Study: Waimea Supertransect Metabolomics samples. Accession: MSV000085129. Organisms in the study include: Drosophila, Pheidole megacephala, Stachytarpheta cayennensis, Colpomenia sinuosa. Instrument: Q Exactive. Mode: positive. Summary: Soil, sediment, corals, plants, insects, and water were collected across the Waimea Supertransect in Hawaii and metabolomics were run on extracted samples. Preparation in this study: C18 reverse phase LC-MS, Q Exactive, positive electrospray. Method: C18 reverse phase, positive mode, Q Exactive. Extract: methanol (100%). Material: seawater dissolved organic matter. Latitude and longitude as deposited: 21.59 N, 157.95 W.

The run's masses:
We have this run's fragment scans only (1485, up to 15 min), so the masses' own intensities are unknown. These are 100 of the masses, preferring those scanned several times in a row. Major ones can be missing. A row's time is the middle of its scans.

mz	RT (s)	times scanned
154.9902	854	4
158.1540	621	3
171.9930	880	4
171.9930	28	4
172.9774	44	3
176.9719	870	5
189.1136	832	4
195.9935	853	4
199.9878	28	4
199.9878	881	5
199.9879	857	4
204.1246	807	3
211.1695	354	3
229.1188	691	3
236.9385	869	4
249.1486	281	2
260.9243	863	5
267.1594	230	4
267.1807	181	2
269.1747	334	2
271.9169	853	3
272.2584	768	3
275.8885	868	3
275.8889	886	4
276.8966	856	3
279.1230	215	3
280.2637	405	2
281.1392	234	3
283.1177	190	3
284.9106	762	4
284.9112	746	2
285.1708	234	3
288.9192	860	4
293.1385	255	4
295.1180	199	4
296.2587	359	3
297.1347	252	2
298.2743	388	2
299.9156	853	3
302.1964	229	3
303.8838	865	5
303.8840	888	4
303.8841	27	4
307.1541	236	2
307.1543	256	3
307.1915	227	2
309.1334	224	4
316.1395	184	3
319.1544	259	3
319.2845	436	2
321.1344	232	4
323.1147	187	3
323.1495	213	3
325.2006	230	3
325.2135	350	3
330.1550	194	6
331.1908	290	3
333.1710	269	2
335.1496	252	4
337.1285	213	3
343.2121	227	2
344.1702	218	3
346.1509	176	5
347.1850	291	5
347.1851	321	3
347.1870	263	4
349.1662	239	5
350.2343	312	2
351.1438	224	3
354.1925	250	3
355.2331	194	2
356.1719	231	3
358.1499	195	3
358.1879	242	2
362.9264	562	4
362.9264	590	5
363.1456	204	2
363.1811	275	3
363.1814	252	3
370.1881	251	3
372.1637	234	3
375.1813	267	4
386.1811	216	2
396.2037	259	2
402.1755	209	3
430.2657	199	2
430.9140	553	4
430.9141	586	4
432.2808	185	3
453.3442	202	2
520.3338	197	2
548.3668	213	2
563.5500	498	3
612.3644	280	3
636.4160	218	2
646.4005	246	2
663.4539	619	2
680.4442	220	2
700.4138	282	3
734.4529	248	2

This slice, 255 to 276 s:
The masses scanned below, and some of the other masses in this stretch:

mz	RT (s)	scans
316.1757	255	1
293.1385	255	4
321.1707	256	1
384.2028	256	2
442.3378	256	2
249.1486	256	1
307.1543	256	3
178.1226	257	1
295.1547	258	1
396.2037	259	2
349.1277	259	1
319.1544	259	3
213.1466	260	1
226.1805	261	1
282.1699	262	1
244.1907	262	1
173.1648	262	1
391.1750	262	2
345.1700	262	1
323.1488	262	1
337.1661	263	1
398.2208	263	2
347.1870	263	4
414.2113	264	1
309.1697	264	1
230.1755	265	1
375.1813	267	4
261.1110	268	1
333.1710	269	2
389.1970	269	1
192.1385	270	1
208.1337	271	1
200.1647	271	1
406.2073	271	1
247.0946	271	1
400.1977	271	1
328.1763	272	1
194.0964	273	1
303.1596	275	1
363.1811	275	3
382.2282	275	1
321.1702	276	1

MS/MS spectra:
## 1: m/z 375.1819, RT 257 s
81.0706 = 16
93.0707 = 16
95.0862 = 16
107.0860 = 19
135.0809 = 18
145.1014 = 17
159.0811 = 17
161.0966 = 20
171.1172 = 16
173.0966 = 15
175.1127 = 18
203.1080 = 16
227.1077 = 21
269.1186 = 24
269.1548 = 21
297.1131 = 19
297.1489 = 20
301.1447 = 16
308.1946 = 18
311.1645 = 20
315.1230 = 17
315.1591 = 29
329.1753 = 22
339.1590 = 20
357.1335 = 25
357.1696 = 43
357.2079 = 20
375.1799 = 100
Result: Best ion formula, uncertain: C21H27O6+. Confidence 0.58.
Peak formulas, by exact mass: m/z 81.0706 C6H9+; m/z 93.0707 C7H9+; m/z 95.0862 C7H11+; m/z 107.0860 C8H11+; m/z 135.0809 C9H11O+; m/z 145.1014 C11H13+; m/z 159.0811 C11H11O+; m/z 161.0966 C11H13O+; m/z 171.1172 C13H15+; m/z 173.0966 C12H13O+; m/z 175.1127 C12H15O+; m/z 203.1080 C13H15O2+; m/z 227.1077 C15H15O2+; m/z 269.1186 C17H17O3+; m/z 269.1548 C18H21O2+; m/z 297.1131 C18H17O4+; m/z 297.1489 C19H21O3+ (C2H6O3 lost); m/z 301.1447 C18H21O4+ (C3H6O2 lost); m/z 311.1645 C20H23O3+ (CH2O2 + H2O lost); m/z 315.1230 C18H19O5+ (C3H8O lost); m/z 315.1591 C19H23O4+ (C2H4O2 lost); m/z 329.1753 C20H25O4+ (CH2O2 lost); m/z 357.1696 C21H25O5+ (H2O lost); m/z 375.1799 precursor

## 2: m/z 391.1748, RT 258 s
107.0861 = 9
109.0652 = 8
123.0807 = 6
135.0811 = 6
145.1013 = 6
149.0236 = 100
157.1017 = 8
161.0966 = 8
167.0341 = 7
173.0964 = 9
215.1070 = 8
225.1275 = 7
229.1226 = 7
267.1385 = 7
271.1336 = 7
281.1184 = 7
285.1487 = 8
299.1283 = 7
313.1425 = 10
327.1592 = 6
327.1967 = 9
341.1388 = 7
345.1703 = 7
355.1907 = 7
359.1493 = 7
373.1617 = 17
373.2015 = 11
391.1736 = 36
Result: Likely formula C21H26O7 ([M+H]+, ion C21H27O7+). Confidence 0.76.
Peak formulas, by exact mass: m/z 107.0861 C8H11+; m/z 109.0652 C7H9O+; m/z 123.0807 C8H11O+; m/z 135.0811 C9H11O+; m/z 145.1013 C11H13+; m/z 149.0236 C8H5O3+; m/z 157.1017 C12H13+; m/z 161.0966 C11H13O+; m/z 167.0341 C8H7O4+; m/z 173.0964 C12H13O+; m/z 215.1070 C14H15O2+; m/z 225.1275 C16H17O+; m/z 229.1226 C15H17O2+; m/z 267.1385 C18H19O2+; m/z 271.1336 C17H19O3+; m/z 281.1184 C18H17O3+; m/z 285.1487 C18H21O3+; m/z 299.1283 C18H19O4+ (C3H8O3 lost); m/z 327.1592 C20H23O4+ (CH2O2 + H2O lost); m/z 341.1388 C20H21O5+; m/z 345.1703 C20H25O5+ (CH2O2 lost); m/z 359.1493 C20H23O6+ (CH4O lost); m/z 391.1736 precursor

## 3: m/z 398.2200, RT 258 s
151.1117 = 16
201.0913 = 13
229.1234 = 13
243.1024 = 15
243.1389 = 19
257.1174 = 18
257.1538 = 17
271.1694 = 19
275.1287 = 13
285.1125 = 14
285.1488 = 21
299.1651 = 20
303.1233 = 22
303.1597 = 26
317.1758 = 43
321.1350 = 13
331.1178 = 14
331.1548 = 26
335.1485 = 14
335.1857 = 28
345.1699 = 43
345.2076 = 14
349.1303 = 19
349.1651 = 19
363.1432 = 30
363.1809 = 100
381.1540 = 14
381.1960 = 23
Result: Likely formula C20H28O7 ([M+NH4]+, ion C20H32NO7+). Confidence 0.94.
Peak formulas, by exact mass: m/z 151.1117 C10H15O+; m/z 201.0913 C13H13O2+; m/z 257.1538 C17H21O2+; m/z 271.1694 C18H23O2+; m/z 285.1125 C17H17O4+; m/z 285.1488 C18H21O3+; m/z 299.1651 C19H23O3+; m/z 303.1233 C17H19O5+; m/z 303.1597 C18H23O4+; m/z 317.1758 C19H25O4+; m/z 321.1350 C17H21O6+; m/z 331.1548 C19H23O5+; m/z 335.1857 C19H27O5+ (CH5NO2 lost); m/z 345.1699 C20H25O5+ (2 H2O + NH3 lost); m/z 349.1651 C19H25O6+; m/z 363.1809 C20H27O6+ (H2O + NH3 lost)

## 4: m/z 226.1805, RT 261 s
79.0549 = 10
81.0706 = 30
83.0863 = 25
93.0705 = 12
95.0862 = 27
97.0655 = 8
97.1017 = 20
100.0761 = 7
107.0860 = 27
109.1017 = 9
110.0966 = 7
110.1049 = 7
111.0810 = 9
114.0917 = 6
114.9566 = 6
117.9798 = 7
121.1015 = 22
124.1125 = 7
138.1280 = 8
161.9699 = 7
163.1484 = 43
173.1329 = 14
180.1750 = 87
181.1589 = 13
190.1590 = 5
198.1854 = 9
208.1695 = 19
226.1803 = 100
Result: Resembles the [M+H-H2O]+ spectrum of Brassylic acid (O=C(O)CCCCCCCCCCCC(=O)O, m/z 227.1642); the precursor differs by +HN -O. 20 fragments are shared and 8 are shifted. That gives C13H24NO2+. Treat the relationship as a lead only.
Peak formulas, by exact mass: m/z 79.0549 C6H7+; m/z 81.0706 C6H9+; m/z 83.0863 C6H11+; m/z 93.0705 C7H9+; m/z 95.0862 C7H11+; m/z 97.0655 C6H9O+; m/z 97.1017 C7H13+; m/z 100.0761 C5H10NO+; m/z 107.0860 C8H11+; m/z 109.1017 C8H13+; m/z 110.0966 C7H12N+; m/z 111.0810 C7H11O+; m/z 114.0917 C6H12NO+; m/z 121.1015 C9H13+; m/z 124.1125 C8H14N+; m/z 138.1280 C9H16N+ (C4H8O2 lost); m/z 163.1484 C12H19+ (CH5NO2 lost); m/z 173.1329 C13H17+ (2 H2O + NH3 lost); m/z 180.1750 C12H22N+ (CH2O2 lost); m/z 181.1589 C12H21O+ (CH3NO lost); m/z 190.1590 C13H20N+ (2 H2O lost); m/z 226.1803 precursor

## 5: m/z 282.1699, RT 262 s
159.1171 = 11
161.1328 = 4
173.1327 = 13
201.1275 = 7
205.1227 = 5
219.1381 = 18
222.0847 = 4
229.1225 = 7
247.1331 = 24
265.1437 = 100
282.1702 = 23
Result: Likely formula C15H20O4 ([M+NH4]+, ion C15H24NO4+). Confidence 0.93. Likely class: Prenol lipids.
Peak formulas, by exact mass: m/z 159.1171 C12H15+; m/z 161.1328 C12H17+; m/z 173.1327 C13H17+; m/z 201.1275 C14H17O+; m/z 205.1227 C13H17O2+ (C2H7NO2 lost); m/z 219.1381 C14H19O2+ (CH5NO2 lost); m/z 229.1225 C15H17O2+ (2 H2O + NH3 lost); m/z 247.1331 C15H19O3+ (H2O + NH3 lost); m/z 265.1437 C15H21O4+ (NH3 lost); m/z 282.1702 precursor

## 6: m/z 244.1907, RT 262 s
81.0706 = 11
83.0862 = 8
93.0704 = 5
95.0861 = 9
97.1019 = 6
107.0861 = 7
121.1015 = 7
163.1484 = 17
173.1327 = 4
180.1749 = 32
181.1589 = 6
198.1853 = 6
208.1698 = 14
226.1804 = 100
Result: Likely formula C13H25NO3 ([M+H]+, ion C13H26NO3+). Confidence 0.98. Likely class: Fatty Acyls.
Peak formulas, by exact mass: m/z 81.0706 C6H9+; m/z 83.0862 C6H11+; m/z 93.0704 C7H9+; m/z 95.0861 C7H11+; m/z 97.1019 C7H13+; m/z 107.0861 C8H11+; m/z 121.1015 C9H13+; m/z 163.1484 C12H19+; m/z 173.1327 C13H17+; m/z 180.1749 C12H22N+ (CH2O2 + H2O lost); m/z 181.1589 C12H21O+ (CH5NO2 lost); m/z 198.1853 C12H24NO+ (CH2O2 lost); m/z 208.1698 C13H22NO+ (2 H2O lost); m/z 226.1804 C13H24NO2+ (H2O lost)
Structure candidates for C13H25NO3 [M+H]+, most likely first: 13-amino-13-oxotridecanoic acid, NC(=O)CCCCCCCCCCCC(=O)O (in silico) 21%; not listed 79%

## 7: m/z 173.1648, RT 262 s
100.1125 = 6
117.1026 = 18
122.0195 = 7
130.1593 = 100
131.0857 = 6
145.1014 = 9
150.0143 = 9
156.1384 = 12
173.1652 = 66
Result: Likely formula C9H20N2O ([M+H]+, ion C9H21N2O+). Confidence 0.96. Likely class: Organic carbonic acids and derivatives.
Peak formulas, by exact mass: m/z 100.1125 C6H14N+ (C3H7NO lost); m/z 117.1026 C5H13N2O+ (C4H8 lost); m/z 130.1593 C8H20N+ (HNCO lost); m/z 156.1384 C9H18NO+ (NH3 lost); m/z 173.1652 precursor
Structure candidates for C9H20N2O [M+H]+, most likely first: 1,1-dibutylurea, CCCCN(CCCC)C(N)=O 46%; not listed 54%

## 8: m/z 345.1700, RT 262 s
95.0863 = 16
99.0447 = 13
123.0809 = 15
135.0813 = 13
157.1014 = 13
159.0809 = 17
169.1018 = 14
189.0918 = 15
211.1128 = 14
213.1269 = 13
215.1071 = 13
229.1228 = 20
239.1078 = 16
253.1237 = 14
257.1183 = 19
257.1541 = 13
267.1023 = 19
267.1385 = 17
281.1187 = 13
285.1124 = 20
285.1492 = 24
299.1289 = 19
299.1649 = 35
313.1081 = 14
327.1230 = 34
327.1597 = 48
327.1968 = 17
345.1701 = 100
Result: Ion formula C20H25O5+; adduct and structure open. Confidence 0.99.
Peak formulas, by exact mass: m/z 95.0863 C7H11+; m/z 99.0447 C5H7O2+; m/z 123.0809 C8H11O+; m/z 135.0813 C9H11O+; m/z 157.1014 C12H13+; m/z 159.0809 C11H11O+; m/z 169.1018 C13H13+; m/z 189.0918 C12H13O2+; m/z 211.1128 C15H15O+; m/z 215.1071 C14H15O2+; m/z 229.1228 C15H17O2+; m/z 239.1078 C16H15O2+; m/z 253.1237 C17H17O2+ (C3H8O3 lost); m/z 257.1183 C16H17O3+ (C4H8O2 lost); m/z 257.1541 C17H21O2+ (C3H4O3 lost); m/z 267.1023 C17H15O3+; m/z 267.1385 C18H19O2+ (C2H6O3 lost); m/z 281.1187 C18H17O3+; m/z 285.1124 C17H17O4+ (C3H8O lost); m/z 285.1492 C18H21O3+ (C2H4O2 lost); m/z 299.1289 C18H19O4+ (C2H6O lost); m/z 299.1649 C19H23O3+ (CH2O2 lost); m/z 327.1597 C20H23O4+ (H2O lost); m/z 345.1701 precursor

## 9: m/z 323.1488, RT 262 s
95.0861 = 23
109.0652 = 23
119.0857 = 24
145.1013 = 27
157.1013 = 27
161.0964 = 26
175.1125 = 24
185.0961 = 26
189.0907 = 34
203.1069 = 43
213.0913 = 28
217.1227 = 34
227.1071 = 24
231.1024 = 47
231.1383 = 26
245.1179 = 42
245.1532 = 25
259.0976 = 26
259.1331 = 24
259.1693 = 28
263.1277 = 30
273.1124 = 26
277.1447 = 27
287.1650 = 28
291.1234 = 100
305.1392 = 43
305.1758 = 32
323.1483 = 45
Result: Likely formula C17H22O6 ([M+H]+, ion C17H23O6+). Confidence 0.85.
Peak formulas, by exact mass: m/z 95.0861 C7H11+; m/z 109.0652 C7H9O+; m/z 119.0857 C9H11+; m/z 145.1013 C11H13+; m/z 157.1013 C12H13+; m/z 161.0964 C11H13O+; m/z 175.1125 C12H15O+; m/z 185.0961 C13H13O+; m/z 203.1069 C13H15O2+; m/z 213.0913 C14H13O2+; m/z 217.1227 C14H17O2+; m/z 227.1071 C15H15O2+; m/z 231.1024 C14H15O3+ (C3H8O3 lost); m/z 231.1383 C15H19O2+ (C2H4O4 lost); m/z 245.1179 C15H17O3+ (C2H6O3 lost); m/z 259.0976 C15H15O4+; m/z 259.1331 C16H19O3+ (CH2O2 + H2O lost); m/z 263.1277 C15H19O4+ (C2H4O2 lost); m/z 273.1124 C16H17O4+; m/z 277.1447 C16H21O4+ (CH2O2 lost); m/z 291.1234 C16H19O5+ (CH4O lost); m/z 305.1392 C17H21O5+ (H2O lost); m/z 323.1483 precursor

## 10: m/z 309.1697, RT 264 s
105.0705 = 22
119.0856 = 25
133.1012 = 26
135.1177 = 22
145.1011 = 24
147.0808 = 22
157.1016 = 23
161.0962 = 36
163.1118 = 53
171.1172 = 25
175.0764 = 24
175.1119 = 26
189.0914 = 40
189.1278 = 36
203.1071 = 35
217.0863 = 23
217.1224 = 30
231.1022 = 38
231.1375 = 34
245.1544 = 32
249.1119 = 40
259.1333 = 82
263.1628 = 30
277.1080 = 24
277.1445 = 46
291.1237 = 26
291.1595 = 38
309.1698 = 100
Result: Ion formula C17H25O5+; adduct and structure open. Confidence 1.00.
Peak formulas, by exact mass: m/z 105.0705 C8H9+; m/z 119.0856 C9H11+; m/z 133.1012 C10H13+; m/z 135.1177 C10H15+; m/z 145.1011 C11H13+; m/z 147.0808 C10H11O+; m/z 157.1016 C12H13+; m/z 161.0962 C11H13O+; m/z 163.1118 C11H15O+; m/z 171.1172 C13H15+; m/z 175.0764 C11H11O2+; m/z 175.1119 C12H15O+; m/z 189.0914 C12H13O2+; m/z 189.1278 C13H17O+; m/z 203.1071 C13H15O2+; m/z 217.1224 C14H17O2+ (C3H8O3 lost); m/z 231.1022 C14H15O3+; m/z 245.1544 C16H21O2+ (CH2O2 + H2O lost); m/z 259.1333 C16H19O3+; m/z 277.1445 C16H21O4+ (CH4O lost); m/z 291.1595 C17H23O4+ (H2O lost); m/z 309.1698 precursor

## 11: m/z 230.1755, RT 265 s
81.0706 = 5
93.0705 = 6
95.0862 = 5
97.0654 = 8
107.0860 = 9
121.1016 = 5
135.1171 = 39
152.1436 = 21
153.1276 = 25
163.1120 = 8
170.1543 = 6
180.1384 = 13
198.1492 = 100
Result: Likely formula C12H23NO3 ([M+H]+, ion C12H24NO3+). Confidence 1.00. Likely class: Fatty Acyls.
Peak formulas, by exact mass: m/z 81.0706 C6H9+; m/z 93.0705 C7H9+; m/z 95.0862 C7H11+; m/z 97.0654 C6H9O+; m/z 107.0860 C8H11+; m/z 121.1016 C9H13+; m/z 135.1171 C10H15+; m/z 152.1436 C10H18N+ (C2H6O3 lost); m/z 153.1276 C10H17O+ (C2H7NO2 lost); m/z 163.1120 C11H15O+; m/z 170.1543 C10H20NO+ (C2H4O2 lost); m/z 180.1384 C11H18NO+; m/z 198.1492 C11H20NO2+ (CH4O lost)

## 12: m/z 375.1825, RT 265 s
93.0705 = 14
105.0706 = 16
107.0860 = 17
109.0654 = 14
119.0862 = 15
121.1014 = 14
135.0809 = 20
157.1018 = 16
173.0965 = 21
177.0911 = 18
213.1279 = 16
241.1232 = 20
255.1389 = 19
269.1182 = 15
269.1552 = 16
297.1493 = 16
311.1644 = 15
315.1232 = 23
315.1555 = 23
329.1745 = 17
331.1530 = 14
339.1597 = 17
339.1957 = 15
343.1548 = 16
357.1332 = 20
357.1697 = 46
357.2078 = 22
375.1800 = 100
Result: Best ion formula, uncertain: C21H27O6+. This scan alone may not settle the call. Confidence 0.82.
Peak formulas, by exact mass: m/z 93.0705 C7H9+; m/z 105.0706 C8H9+; m/z 107.0860 C8H11+; m/z 109.0654 C7H9O+; m/z 119.0862 C9H11+; m/z 121.1014 C9H13+; m/z 135.0809 C9H11O+; m/z 157.1018 C12H13+; m/z 173.0965 C12H13O+; m/z 177.0911 C11H13O2+; m/z 213.1279 C15H17O+; m/z 241.1232 C16H17O2+; m/z 255.1389 C17H19O2+; m/z 269.1182 C17H17O3+; m/z 269.1552 C18H21O2+; m/z 297.1493 C19H21O3+ (C2H6O3 lost); m/z 311.1644 C20H23O3+ (CH2O2 + H2O lost); m/z 315.1232 C18H19O5+ (C3H8O lost); m/z 339.1597 C21H23O4+ (2 H2O lost); m/z 343.1548 C20H23O5+ (CH4O lost); m/z 357.1697 C21H25O5+ (H2O lost); m/z 375.1800 precursor

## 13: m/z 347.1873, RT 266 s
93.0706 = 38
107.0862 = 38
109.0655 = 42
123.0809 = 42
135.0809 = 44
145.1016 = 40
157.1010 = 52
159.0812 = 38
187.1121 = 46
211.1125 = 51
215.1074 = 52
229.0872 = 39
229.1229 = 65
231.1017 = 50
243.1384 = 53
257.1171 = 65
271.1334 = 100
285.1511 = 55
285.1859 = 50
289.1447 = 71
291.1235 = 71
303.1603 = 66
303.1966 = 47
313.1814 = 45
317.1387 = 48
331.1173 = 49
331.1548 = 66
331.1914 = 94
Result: Best ion formula, uncertain: C20H27O5+. This scan alone may not settle the call. Confidence 0.82.
Peak formulas, by exact mass: m/z 93.0706 C7H9+; m/z 107.0862 C8H11+; m/z 109.0655 C7H9O+; m/z 123.0809 C8H11O+; m/z 135.0809 C9H11O+; m/z 145.1016 C11H13+; m/z 157.1010 C12H13+; m/z 159.0812 C11H11O+; m/z 187.1121 C13H15O+; m/z 211.1125 C15H15O+; m/z 215.1074 C14H15O2+; m/z 229.0872 C14H13O3+; m/z 229.1229 C15H17O2+; m/z 231.1017 C14H15O3+; m/z 243.1384 C16H19O2+; m/z 271.1334 C17H19O3+ (C3H8O2 lost); m/z 285.1511 C18H21O3+ (C2H6O2 lost); m/z 285.1859 C19H25O2+ (CH2O3 lost); m/z 289.1447 C17H21O4+ (C3H6O lost); m/z 291.1235 C16H19O5+ (C4H8 lost); m/z 303.1603 C18H23O4+ (C2H4O lost); m/z 303.1966 C19H27O3+ (CO2 lost); m/z 317.1387 C18H21O5+ (C2H6 lost); m/z 331.1548 C19H23O5+ (CH4 lost)

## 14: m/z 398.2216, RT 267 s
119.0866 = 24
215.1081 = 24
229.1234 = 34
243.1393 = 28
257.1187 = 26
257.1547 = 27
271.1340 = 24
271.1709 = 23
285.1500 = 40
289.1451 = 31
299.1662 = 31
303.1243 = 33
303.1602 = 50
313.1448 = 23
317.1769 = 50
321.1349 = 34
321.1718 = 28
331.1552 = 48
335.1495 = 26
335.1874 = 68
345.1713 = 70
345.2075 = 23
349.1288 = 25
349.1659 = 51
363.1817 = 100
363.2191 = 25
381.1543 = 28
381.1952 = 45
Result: Neutral losses: NH3 to 381.1952. Small ions: 119.0866 C9H11+. Formula: undetermined. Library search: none.

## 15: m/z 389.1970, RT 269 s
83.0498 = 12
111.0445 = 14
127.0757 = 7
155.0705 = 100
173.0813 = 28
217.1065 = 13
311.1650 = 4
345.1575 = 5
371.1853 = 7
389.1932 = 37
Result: Best ion formula, uncertain: C22H29O6+. Confidence 0.79.
Peak formulas, by exact mass: m/z 83.0498 C5H7O+; m/z 111.0445 C6H7O2+; m/z 127.0757 C7H11O2+; m/z 155.0705 C8H11O3+; m/z 173.0813 C8H13O4+; m/z 311.1650 C20H23O3+ (C2H6O3 lost); m/z 371.1853 C22H27O5+ (H2O lost); m/z 389.1932 precursor

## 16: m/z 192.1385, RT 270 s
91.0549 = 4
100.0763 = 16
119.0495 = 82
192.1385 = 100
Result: [M+H]+ of C12H17NO: DEET, CCN(CC)C(=O)c1cccc(C)c1. Confidence 0.94. Likely class: Benzene and substituted derivatives.
Peak formulas, by exact mass: m/z 91.0549 C7H7+ (*c1cccc(C)c1); m/z 100.0763 C5H10NO+ (*C(=O)N(CC)CC); m/z 119.0495 C8H7O+ (*C(=O)c1cccc(C)c1); m/z 192.1385 precursor
Structure candidates for C12H17NO [M+H]+, most likely first: DEET, CCN(CC)C(=O)c1cccc(C)c1 94%; not listed 6%

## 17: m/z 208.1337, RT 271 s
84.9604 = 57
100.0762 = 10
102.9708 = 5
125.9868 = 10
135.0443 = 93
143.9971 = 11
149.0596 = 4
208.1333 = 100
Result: Ion formula C12H18NO2+; adduct and structure open. Confidence 1.00. Likely class: Benzene and substituted derivatives.
Peak formulas, by exact mass: m/z 100.0762 C5H10NO+; m/z 135.0443 C8H7O2+ (C4H11N lost); m/z 149.0596 C9H9O2+ (C3H9N lost); m/z 208.1333 precursor

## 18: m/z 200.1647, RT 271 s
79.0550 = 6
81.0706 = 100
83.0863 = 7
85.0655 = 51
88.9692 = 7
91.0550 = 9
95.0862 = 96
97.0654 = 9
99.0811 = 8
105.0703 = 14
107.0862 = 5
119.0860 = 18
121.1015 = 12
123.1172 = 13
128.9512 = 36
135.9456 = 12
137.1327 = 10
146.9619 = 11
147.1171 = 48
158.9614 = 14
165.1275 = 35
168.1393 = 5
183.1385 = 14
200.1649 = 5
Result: Ion formula C11H22NO2+; adduct and structure open. Confidence 0.96.
Peak formulas, by exact mass: m/z 79.0550 C6H7+; m/z 81.0706 C6H9+; m/z 83.0863 C6H11+; m/z 85.0655 C5H9O+; m/z 91.0550 C7H7+; m/z 95.0862 C7H11+; m/z 97.0654 C6H9O+; m/z 99.0811 C6H11O+; m/z 105.0703 C8H9+; m/z 107.0862 C8H11+; m/z 119.0860 C9H11+; m/z 121.1015 C9H13+; m/z 123.1172 C9H15+ (C2H7NO2 lost); m/z 137.1327 C10H17+ (CH5NO2 lost); m/z 147.1171 C11H15+ (2 H2O + NH3 lost); m/z 165.1275 C11H17O+ (H2O + NH3 lost); m/z 168.1393 C10H18NO+ (CH4O lost); m/z 183.1385 C11H19O2+ (NH3 lost); m/z 200.1649 precursor

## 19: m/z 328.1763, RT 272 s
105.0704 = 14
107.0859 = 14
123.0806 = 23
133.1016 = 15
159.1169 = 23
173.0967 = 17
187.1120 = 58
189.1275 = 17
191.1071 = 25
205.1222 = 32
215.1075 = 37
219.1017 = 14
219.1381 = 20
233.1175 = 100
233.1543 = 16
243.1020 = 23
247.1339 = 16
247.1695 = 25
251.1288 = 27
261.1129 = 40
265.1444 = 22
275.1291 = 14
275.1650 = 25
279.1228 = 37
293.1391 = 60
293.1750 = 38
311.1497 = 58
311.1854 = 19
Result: Likely formula C16H22O6 ([M+NH4]+, ion C16H26NO6+). Confidence 0.91.
Peak formulas, by exact mass: m/z 105.0704 C8H9+; m/z 107.0859 C8H11+; m/z 123.0806 C8H11O+; m/z 133.1016 C10H13+; m/z 159.1169 C12H15+; m/z 173.0967 C12H13O+; m/z 187.1120 C13H15O+; m/z 189.1275 C13H17O+; m/z 191.1071 C12H15O2+; m/z 215.1075 C14H15O2+; m/z 219.1017 C13H15O3+; m/z 219.1381 C14H19O2+; m/z 233.1175 C14H17O3+; m/z 233.1543 C15H21O2+ (CH5NO4 lost); m/z 243.1020 C15H15O3+; m/z 247.1339 C15H19O3+; m/z 251.1288 C14H19O4+ (C2H7NO2 lost); m/z 261.1129 C15H17O4+; m/z 265.1444 C15H21O4+ (CH5NO2 lost); m/z 275.1291 C16H19O4+ (2 H2O + NH3 lost); m/z 279.1228 C15H19O5+; m/z 293.1391 C16H21O5+ (H2O + NH3 lost); m/z 311.1497 C16H23O6+ (NH3 lost)

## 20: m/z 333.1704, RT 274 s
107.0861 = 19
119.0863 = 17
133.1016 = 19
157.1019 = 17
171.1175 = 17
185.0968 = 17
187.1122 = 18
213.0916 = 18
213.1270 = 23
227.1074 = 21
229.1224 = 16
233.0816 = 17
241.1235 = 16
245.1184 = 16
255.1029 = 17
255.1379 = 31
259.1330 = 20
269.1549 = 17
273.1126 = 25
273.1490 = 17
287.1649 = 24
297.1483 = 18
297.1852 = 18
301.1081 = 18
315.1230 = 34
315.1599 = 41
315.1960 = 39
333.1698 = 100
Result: Ion formula C19H25O5+; adduct and structure open. Confidence 1.00.
Peak formulas, by exact mass: m/z 107.0861 C8H11+; m/z 119.0863 C9H11+; m/z 133.1016 C10H13+; m/z 157.1019 C12H13+; m/z 171.1175 C13H15+; m/z 185.0968 C13H13O+; m/z 187.1122 C13H15O+; m/z 213.0916 C14H13O2+; m/z 227.1074 C15H15O2+; m/z 229.1224 C15H17O2+; m/z 233.0816 C13H13O4+; m/z 241.1235 C16H17O2+ (C3H8O3 lost); m/z 245.1184 C15H17O3+ (C4H8O2 lost); m/z 255.1029 C16H15O3+; m/z 255.1379 C17H19O2+ (C2H6O3 lost); m/z 259.1330 C16H19O3+ (C3H6O2 lost); m/z 269.1549 C18H21O2+ (CH2O2 + H2O lost); m/z 273.1126 C16H17O4+ (C3H8O lost); m/z 273.1490 C17H21O3+ (C2H4O2 lost); m/z 287.1649 C18H23O3+ (CH2O2 lost); m/z 315.1599 C19H23O4+ (H2O lost); m/z 333.1698 precursor

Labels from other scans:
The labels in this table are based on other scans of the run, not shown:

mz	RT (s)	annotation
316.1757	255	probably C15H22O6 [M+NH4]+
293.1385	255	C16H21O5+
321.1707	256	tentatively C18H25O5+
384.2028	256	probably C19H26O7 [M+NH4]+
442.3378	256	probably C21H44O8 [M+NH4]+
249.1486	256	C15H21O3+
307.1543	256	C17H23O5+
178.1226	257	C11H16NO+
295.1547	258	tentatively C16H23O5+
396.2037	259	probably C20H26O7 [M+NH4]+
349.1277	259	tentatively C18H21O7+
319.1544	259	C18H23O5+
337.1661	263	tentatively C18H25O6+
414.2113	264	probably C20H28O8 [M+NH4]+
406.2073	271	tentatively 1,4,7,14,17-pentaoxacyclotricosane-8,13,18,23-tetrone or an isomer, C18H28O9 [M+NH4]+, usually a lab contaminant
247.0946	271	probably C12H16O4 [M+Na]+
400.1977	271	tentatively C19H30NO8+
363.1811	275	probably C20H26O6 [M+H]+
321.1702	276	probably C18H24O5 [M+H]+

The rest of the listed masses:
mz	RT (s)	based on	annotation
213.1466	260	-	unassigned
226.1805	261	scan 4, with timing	probably [M+H-H2O]+ of the molecule that gives 244.1907 (C13H25NO3)
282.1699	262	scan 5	probably C15H20O4 [M+NH4]+
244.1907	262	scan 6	probably C13H25NO3 [M+H]+
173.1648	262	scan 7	probably C9H20N2O [M+H]+
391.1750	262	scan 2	probably C21H26O7 [M+H]+
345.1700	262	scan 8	C20H25O5+
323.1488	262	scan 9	probably C17H22O6 [M+H]+
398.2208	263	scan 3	probably C20H28O7 [M+NH4]+
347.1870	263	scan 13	tentatively C20H27O5+
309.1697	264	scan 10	C17H25O5+
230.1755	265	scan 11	probably C12H23NO3 [M+H]+
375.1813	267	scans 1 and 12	tentatively C21H27O6+
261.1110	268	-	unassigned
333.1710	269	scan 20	C19H25O5+
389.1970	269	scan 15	tentatively C22H29O6+
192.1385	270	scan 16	DEET, C12H17NO [M+H]+
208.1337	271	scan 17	C12H18NO2+
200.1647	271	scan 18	C11H22NO2+
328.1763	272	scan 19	probably C16H22O6 [M+NH4]+
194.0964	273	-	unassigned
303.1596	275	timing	probably [M+H-H2O]+ of the molecule that gives 321.1702 (C18H24O5)
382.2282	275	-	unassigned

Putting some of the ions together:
- At 262 s, 2 masses probably come from one molecule, C13H25NO3: 244.1907 [M+H]+ and 226.1805 [M+H-H2O]+.
- At 276 s, 2 masses probably come from one molecule, C18H24O5: 321.1702 [M+H]+ and 303.1596 [M+H-H2O]+.